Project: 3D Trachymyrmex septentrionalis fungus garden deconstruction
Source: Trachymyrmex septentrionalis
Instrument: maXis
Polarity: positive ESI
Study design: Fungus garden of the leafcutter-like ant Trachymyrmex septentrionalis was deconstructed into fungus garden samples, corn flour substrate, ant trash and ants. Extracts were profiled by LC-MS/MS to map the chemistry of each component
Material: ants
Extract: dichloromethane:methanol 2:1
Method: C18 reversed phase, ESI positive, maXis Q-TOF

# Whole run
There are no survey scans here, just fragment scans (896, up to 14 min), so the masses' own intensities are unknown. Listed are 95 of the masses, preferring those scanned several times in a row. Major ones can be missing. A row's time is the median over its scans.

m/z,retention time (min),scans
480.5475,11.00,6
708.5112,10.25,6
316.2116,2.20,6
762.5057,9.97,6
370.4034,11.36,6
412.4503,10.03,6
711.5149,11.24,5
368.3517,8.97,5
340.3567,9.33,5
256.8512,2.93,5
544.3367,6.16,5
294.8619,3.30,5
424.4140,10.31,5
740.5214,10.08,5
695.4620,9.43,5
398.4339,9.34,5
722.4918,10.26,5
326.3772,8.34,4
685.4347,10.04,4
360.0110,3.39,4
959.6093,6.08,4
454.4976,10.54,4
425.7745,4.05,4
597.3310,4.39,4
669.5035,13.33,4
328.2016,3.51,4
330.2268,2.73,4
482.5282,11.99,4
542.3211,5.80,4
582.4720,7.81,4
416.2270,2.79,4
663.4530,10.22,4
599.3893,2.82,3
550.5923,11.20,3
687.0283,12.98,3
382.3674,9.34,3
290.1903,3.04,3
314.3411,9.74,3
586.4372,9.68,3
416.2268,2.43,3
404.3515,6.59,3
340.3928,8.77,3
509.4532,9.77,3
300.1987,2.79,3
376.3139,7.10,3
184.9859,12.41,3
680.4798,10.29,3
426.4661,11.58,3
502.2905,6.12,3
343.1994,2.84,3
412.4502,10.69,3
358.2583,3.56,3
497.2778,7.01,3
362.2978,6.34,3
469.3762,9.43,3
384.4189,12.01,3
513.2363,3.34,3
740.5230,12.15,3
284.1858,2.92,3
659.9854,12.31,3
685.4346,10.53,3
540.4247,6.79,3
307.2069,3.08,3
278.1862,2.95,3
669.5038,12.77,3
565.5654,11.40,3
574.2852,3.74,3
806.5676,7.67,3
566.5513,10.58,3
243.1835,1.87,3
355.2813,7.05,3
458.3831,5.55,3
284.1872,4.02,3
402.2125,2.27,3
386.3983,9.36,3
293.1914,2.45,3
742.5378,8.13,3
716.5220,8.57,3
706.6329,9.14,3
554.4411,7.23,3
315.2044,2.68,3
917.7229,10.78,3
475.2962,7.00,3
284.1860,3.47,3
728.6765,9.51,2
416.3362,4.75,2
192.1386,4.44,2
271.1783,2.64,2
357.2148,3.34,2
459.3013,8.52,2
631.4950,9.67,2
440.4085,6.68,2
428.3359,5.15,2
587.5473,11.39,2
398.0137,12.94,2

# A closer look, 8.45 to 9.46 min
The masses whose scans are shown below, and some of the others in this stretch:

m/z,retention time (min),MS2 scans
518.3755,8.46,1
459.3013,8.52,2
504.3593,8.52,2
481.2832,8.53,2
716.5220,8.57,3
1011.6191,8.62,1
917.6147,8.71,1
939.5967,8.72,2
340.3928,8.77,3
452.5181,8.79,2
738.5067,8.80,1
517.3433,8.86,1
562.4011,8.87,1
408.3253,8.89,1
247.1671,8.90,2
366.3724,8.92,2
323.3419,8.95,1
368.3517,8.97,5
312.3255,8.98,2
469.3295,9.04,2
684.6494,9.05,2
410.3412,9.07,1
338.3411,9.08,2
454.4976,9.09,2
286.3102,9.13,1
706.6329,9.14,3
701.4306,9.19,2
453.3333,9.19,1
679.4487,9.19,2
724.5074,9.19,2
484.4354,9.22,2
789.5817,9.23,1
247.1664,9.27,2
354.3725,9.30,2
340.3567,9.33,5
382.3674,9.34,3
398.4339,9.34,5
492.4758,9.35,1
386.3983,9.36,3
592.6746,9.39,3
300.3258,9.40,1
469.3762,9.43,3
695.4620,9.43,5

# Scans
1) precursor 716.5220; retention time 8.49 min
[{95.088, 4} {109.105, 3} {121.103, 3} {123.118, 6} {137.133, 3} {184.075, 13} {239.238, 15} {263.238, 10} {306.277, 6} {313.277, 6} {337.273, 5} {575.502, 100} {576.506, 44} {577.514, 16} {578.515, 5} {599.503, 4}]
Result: Ion formula C39H75NO8P+; adduct and structure open. Confidence 1.00. Likely class: Glycerophospholipids.
Assigned peaks:
  123.118 = C9H15+
  184.075 = C5H15NO4P+
  239.238 = C16H31O+
  263.238 = C18H31O+
  337.273 = C21H37O3+
  575.502 = C37H67O4+

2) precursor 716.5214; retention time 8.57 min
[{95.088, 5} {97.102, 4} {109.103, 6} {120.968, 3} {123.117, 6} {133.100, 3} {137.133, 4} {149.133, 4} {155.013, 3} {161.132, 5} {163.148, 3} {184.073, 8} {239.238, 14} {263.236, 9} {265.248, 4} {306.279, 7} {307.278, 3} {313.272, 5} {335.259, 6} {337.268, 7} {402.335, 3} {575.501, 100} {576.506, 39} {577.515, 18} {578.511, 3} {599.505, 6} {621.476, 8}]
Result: Ion formula C39H75NO8P+; adduct and structure open. Confidence 1.00. Likely class: Glycerophospholipids.
Assigned peaks:
  123.117 = C9H15+
  161.132 = C12H17+
  184.073 = C5H15NO4P+
  239.238 = C16H31O+
  263.236 = C18H31O+
  306.279 = C20H36NO+
  335.259 = C21H35O3+
  575.501 = C37H67O4+

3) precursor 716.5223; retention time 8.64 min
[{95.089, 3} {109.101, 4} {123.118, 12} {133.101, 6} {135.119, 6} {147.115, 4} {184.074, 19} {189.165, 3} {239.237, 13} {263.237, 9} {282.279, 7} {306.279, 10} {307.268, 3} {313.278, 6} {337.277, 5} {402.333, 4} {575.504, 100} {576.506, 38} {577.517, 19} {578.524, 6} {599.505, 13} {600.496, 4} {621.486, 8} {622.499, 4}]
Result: Ion formula C39H75NO8P+; adduct and structure open. Confidence 1.00.
Assigned peaks:
  109.101 = C8H13+
  123.118 = C9H15+
  133.101 = C10H13+
  184.074 = C5H15NO4P+
  239.237 = C16H31O+
  263.237 = C18H31O+
  282.279 = C18H36NO+
  306.279 = C20H36NO+
  575.504 = C37H67O4+
  621.486 = C34H70O7P+ (C5H5NO lost)
  622.499 = C37H69NO4P+ (C2H6O4 lost)

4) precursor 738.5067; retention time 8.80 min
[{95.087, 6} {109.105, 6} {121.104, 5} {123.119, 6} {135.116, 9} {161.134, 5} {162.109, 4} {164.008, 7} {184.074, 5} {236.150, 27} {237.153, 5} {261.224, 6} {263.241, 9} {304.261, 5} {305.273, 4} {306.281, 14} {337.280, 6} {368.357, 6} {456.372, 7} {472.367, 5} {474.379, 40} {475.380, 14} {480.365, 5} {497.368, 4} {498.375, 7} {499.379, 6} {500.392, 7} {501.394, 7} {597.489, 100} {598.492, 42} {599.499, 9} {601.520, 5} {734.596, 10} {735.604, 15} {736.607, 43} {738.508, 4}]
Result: Ion formula C41H73NO8P+; adduct and structure open. Confidence 1.00.
Assigned peaks:
  95.087 = C7H11+
  135.116 = C10H15+
  161.134 = C12H17+
  184.074 = C5H15NO4P+
  236.150 = C10H22NO5+
  261.224 = C18H29O+
  306.281 = C20H36NO+
  456.372 = C26H50NO5+
  480.365 = C28H51NO3P+
  498.375 = C28H53NO4P+
  501.394 = C32H53O4+
  597.489 = C39H65O4+
  601.520 = C39H69O4+
  738.508 = precursor

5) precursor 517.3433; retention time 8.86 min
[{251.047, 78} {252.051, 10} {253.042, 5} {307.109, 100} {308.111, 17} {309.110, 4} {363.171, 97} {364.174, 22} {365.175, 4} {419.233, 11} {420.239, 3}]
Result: C31H50O4P+; most likely C31H49O4P as [M+H]+. No structure assigned. Confidence 0.95.
Possible structures for C31H49O4P [M+H]+ (probability):
  CC(C)OP(=O)(Oc1ccc(C(C)(C)C)cc1C(C)(C)C)Oc1ccc(C(C)(C)C)cc1C(C)(C)C (in silico): 0.14
  CCCOP(=O)(Oc1ccc(C(C)(C)C)cc1C(C)(C)C)Oc1ccc(C(C)(C)C)cc1C(C)(C)C (in silico): 0.06
  none of these: 0.80
Assigned peaks:
  251.047 = C12H12O4P+
  307.109 = C16H20O4P+
  363.171 = C20H28O4P+
  419.233 = C24H36O4P+ (C7H14 lost)

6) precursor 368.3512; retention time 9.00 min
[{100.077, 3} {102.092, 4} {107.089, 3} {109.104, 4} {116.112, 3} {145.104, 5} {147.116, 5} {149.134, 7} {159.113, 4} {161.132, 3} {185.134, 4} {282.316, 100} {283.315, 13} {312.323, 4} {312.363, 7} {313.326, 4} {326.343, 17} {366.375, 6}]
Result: Ion formula C23H46NO2+; adduct and structure open. Confidence 0.99.
Assigned peaks:
  102.092 = C5H12NO+
  147.116 = C11H15+
  282.316 = C19H40N+ (C4H6O2 lost)
  312.363 = C21H46N+ (C2O2 lost)
  326.343 = C21H44NO+ (C2H2O lost)

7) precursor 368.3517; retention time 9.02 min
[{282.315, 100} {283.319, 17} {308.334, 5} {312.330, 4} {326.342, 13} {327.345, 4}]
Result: Ion formula C23H46NO2+; adduct and structure open. Confidence 0.99.
Assigned peaks:
  282.315 = C19H40N+ (C4H6O2 lost)
  308.334 = C21H42N+ (C2H4O2 lost)
  326.342 = C21H44NO+ (C2H2O lost)

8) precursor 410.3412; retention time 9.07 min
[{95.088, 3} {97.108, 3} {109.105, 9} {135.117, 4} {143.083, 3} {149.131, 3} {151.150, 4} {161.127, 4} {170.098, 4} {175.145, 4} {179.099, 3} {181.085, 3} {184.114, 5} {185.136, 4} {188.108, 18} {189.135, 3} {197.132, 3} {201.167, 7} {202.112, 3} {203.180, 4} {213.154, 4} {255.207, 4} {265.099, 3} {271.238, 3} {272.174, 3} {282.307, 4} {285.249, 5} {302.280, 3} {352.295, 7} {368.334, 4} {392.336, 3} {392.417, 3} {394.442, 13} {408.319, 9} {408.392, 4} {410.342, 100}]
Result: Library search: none. No formula scored well. Losses from the precursor: C2H2O to 368.334. Low-mass fragments fit 170.098 C12H12N+, 135.117 C10H15+.

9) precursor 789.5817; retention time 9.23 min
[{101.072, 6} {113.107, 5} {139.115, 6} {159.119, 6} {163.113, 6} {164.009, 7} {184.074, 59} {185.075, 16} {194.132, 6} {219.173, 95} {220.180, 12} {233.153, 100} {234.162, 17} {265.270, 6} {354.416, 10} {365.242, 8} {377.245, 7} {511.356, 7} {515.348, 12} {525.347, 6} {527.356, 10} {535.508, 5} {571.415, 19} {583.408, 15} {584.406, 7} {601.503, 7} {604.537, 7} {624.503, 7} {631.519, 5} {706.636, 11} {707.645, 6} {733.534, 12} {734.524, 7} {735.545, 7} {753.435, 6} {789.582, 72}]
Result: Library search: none. No formula scored well. Low-mass fragments fit 163.113 C11H15O+, 113.107 C6H13N2+, 101.072 C4H9N2O+.

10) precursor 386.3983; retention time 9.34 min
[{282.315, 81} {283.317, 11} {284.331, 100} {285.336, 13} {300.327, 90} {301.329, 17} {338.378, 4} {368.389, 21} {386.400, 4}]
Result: C24H52NO2+; most likely C24H51NO2 as [M+H]+. No structure assigned. Confidence 0.72.
Assigned peaks:
  282.315 = C19H40N+
  284.331 = C19H42N+
  300.327 = C19H42NO+ (C5H10O lost)
  338.378 = C23H48N+ (CH4O2 lost)
  368.389 = C24H50NO+ (H2O lost)
  386.400 = precursor

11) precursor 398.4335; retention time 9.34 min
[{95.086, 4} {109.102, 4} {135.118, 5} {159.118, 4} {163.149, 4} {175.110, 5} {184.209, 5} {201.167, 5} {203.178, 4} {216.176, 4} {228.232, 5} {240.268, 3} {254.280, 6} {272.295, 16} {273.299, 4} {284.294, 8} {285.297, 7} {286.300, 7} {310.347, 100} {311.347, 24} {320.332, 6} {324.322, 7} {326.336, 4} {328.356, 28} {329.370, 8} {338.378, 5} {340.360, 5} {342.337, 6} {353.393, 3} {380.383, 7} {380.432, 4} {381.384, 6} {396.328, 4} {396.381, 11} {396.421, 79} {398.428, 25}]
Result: Ion formula C26H56NO+; adduct and structure open. A better scan would help confirm this.

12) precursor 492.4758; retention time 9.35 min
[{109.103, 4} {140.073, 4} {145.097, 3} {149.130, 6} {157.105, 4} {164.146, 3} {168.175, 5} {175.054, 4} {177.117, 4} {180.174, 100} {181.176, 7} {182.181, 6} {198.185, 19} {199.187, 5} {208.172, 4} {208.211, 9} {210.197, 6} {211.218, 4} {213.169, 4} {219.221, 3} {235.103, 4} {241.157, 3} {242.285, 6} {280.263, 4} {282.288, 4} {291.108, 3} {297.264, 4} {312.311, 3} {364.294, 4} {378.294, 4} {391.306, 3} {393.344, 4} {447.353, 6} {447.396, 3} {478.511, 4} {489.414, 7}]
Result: Ion formula C32H62NO2+; adduct and structure open. A better scan would help confirm this.

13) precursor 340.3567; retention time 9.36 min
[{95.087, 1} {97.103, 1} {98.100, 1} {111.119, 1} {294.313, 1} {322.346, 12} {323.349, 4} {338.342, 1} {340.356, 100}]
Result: C22H46NO+; most likely C22H45NO as [M+H]+. No structure assigned. Confidence 0.92.
Possible structures for C22H45NO [M+H]+ (probability):
  2-[[(Z)-icos-11-enyl]amino]ethanol, CCCCCCCCC=CCCCCCCCCCCNCCO: 0.28
  3-(nonadec-1-enylamino)propan-1-ol, CCCCCCCCCCCCCCCCCC=CNCCCO: 0.06
  CCCCCCCCCCCCCCCCC1CCC(O)C(C)N1 (in silico): 0.03
  none of these: 0.63
Assigned peaks:
  95.087 = C7H11+
  322.346 = C22H44N+ (H2O lost)
  340.356 = precursor

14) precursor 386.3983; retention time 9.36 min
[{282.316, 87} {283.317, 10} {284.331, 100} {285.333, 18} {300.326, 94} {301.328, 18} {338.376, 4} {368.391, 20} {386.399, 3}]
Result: C24H52NO2+; most likely C24H51NO2 as [M+H]+. No structure assigned. Confidence 0.72.
Assigned peaks:
  282.316 = C19H40N+
  284.331 = C19H42N+
  300.326 = C19H42NO+ (C5H10O lost)
  368.391 = C24H50NO+ (H2O lost)
  386.399 = precursor

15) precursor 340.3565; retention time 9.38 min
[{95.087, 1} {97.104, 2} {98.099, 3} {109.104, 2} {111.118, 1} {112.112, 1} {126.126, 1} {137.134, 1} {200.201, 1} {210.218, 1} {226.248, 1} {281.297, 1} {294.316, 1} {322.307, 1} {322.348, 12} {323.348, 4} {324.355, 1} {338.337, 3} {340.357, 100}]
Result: C22H46NO+; most likely C22H45NO as [M+H]+. No structure assigned. Confidence 0.89.
Possible structures for C22H45NO [M+H]+ (probability):
  2-[[(Z)-icos-11-enyl]amino]ethanol, CCCCCCCCC=CCCCCCCCCCCNCCO: 0.28
  3-(nonadec-1-enylamino)propan-1-ol, CCCCCCCCCCCCCCCCCC=CNCCCO: 0.06
  CCCCCCCCCCCCCCCCC1CCC(O)C(C)N1 (in silico): 0.03
  none of these: 0.63
Assigned peaks:
  95.087 = C7H11+
  111.118 = C8H15+
  112.112 = C7H14N+
  137.134 = C10H17+
  200.201 = C12H26NO+
  294.316 = C20H40N+ (C2H6O lost)
  322.348 = C22H44N+ (H2O lost)
  340.357 = precursor

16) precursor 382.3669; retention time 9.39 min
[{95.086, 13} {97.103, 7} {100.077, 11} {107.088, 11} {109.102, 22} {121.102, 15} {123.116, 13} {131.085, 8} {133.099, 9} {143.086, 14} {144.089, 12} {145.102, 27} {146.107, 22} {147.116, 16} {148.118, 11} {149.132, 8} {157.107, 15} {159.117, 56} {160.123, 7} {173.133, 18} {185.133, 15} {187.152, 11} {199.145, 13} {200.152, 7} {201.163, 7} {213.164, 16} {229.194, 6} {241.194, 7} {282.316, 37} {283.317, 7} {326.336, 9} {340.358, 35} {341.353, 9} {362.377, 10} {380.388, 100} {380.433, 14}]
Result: Tentative composition C24H48NO2+. A better scan would help confirm this.

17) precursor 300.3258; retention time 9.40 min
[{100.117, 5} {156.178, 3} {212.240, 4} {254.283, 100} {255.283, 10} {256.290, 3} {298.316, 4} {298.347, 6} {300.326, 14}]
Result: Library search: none. Candidate ion formulas, none certain: C19H42NO+ 0.33.

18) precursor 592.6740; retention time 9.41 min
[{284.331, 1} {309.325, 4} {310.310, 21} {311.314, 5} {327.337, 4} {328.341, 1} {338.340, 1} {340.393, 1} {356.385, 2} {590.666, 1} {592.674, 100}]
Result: Tentative composition C41H86N+.

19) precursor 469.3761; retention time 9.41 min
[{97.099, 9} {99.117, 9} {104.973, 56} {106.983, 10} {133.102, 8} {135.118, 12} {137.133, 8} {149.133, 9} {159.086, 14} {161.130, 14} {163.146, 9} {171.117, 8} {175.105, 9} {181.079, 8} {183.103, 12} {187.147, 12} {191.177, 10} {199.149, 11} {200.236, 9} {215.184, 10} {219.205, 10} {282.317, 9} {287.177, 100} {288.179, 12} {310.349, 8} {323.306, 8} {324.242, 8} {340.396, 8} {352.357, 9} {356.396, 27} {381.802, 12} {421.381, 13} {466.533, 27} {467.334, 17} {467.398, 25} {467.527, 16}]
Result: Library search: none. Candidate ion formulas, none certain: C26H55NaO3P+ 0.21. Low-mass fragments fit 171.117 C13H15+, 149.133 C11H17+, 137.133 C10H17+, 135.118 C10H15+, 133.102 C10H13+, 99.117 C7H15+.

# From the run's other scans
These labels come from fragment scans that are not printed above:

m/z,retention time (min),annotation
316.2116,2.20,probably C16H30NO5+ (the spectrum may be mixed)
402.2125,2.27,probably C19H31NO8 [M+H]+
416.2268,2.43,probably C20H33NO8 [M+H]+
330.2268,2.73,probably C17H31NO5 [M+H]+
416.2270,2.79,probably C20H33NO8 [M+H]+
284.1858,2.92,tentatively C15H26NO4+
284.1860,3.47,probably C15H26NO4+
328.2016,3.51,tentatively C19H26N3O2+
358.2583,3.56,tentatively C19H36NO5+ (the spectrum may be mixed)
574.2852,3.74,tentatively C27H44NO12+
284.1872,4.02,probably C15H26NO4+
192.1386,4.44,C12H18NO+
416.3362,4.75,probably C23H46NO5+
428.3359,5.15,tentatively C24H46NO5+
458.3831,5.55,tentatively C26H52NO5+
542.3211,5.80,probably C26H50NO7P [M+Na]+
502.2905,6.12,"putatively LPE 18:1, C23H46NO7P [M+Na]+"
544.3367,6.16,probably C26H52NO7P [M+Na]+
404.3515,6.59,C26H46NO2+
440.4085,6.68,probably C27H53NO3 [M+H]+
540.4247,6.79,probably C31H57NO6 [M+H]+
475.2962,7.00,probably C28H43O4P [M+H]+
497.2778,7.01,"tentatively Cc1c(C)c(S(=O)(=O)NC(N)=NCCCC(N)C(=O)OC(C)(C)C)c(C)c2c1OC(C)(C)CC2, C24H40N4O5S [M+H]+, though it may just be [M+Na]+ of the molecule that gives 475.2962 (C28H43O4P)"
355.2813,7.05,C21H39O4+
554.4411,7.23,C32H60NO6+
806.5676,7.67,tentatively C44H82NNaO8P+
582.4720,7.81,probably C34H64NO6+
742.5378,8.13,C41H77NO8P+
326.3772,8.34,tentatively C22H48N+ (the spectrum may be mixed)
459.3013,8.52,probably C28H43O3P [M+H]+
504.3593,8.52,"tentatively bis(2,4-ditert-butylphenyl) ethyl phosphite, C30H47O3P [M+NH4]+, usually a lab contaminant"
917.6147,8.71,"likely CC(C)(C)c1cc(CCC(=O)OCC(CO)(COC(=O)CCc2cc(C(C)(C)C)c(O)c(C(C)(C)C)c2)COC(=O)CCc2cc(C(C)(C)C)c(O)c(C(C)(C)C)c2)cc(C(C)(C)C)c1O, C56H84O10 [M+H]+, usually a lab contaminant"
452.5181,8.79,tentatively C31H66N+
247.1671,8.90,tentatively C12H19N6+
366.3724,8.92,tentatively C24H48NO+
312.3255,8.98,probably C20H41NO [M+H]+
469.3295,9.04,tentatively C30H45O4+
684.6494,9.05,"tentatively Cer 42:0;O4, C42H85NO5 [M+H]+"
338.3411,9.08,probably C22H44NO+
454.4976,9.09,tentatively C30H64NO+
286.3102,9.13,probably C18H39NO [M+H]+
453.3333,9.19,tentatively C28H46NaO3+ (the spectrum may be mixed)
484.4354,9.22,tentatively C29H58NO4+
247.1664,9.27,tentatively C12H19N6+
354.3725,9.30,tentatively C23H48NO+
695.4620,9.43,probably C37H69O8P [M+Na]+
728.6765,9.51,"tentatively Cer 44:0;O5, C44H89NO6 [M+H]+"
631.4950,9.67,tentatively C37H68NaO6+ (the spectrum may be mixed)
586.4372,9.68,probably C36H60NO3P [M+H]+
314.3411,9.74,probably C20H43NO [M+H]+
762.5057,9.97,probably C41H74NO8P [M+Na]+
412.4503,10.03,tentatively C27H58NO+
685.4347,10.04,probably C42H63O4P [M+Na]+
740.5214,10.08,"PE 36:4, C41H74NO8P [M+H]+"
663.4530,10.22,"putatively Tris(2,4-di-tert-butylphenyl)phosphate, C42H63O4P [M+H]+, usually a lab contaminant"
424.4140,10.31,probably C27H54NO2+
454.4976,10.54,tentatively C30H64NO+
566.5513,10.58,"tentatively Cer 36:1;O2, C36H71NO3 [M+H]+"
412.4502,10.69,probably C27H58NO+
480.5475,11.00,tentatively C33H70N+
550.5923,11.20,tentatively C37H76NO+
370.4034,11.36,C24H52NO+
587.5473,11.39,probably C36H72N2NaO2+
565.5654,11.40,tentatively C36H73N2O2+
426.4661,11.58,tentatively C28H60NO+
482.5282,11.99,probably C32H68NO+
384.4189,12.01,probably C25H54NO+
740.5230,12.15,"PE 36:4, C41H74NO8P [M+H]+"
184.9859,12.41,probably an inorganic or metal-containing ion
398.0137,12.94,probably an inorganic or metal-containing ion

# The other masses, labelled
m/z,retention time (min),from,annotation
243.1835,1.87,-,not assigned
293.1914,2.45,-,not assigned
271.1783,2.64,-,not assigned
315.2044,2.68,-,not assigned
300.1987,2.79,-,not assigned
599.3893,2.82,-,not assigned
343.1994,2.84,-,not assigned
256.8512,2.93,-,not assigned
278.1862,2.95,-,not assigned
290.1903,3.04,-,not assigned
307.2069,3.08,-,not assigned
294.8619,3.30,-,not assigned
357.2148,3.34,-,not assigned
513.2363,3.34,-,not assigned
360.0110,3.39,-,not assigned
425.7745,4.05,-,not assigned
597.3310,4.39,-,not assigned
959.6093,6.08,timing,probably [2M+H]+ of the molecule that gives 502.2905 (putatively LPE 18:1)
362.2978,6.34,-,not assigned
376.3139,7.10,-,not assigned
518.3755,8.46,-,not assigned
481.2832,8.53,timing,probably [M+Na]+ of the molecule that gives 459.3013 (C28H43O3P)
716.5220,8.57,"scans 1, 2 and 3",C39H75NO8P+
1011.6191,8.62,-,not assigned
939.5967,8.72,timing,"probably [M+Na]+ of the molecule that gives 917.6147 (C56H84O10), usually a lab contaminant"
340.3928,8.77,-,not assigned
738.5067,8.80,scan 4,C41H73NO8P+
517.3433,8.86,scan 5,probably C31H49O4P [M+H]+
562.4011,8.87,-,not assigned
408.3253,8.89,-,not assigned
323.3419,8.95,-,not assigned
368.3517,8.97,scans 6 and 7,C23H46NO2+
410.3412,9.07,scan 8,not assigned
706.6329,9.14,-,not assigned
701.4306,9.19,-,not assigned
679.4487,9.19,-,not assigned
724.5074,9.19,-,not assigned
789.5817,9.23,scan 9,not assigned
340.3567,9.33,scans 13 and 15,probably C22H45NO [M+H]+
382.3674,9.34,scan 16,tentatively C24H48NO2+
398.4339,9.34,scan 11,probably C26H56NO+
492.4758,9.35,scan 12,probably C32H62NO2+
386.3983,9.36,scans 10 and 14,probably C24H51NO2 [M+H]+
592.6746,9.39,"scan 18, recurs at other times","tentatively C41H86N+ (perhaps background, or a peak's tail)"
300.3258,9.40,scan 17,not assigned
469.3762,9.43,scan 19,not assigned
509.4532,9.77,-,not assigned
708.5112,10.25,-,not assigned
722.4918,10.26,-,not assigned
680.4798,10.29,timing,"probably [M+NH4]+ of the molecule that gives 663.4530 (putatively Tris(2,4-di-tert-butylphenyl)phosphate), usually a lab contaminant"
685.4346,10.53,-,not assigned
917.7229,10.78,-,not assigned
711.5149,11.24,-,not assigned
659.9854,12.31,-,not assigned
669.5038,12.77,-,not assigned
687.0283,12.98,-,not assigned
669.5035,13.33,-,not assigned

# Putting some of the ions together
- At 6.12 min, 2 masses probably come from one molecule, putatively LPE 18:1 (C23H46NO7P): 502.2905 [M+Na]+ and 959.6093 [2M+H]+.
- At 8.52 min, 2 masses probably come from one molecule, C28H43O3P: 459.3013 [M+H]+ and 481.2832 [M+Na]+.
- At 8.71 min, 2 masses probably come from one molecule, likely CC(C)(C)c1cc(CCC(=O)OCC(CO)(COC(=O)CCc2cc(C(C)(C)C)c(O)c(C(C)(C)C)c2)COC(=O)CCc2cc(C(C)(C)C)c(O)c(C(C)(C)C)c2)cc(C(C)(C)C)c1O (C56H84O10), usually a lab contaminant: 917.6147 [M+H]+ and 939.5967 [M+Na]+.
- At 10.22 min, 2 masses probably come from one molecule, putatively Tris(2,4-di-tert-butylphenyl)phosphate (C42H63O4P), usually a lab contaminant: 663.4530 [M+H]+ and 680.4798 [M+NH4]+.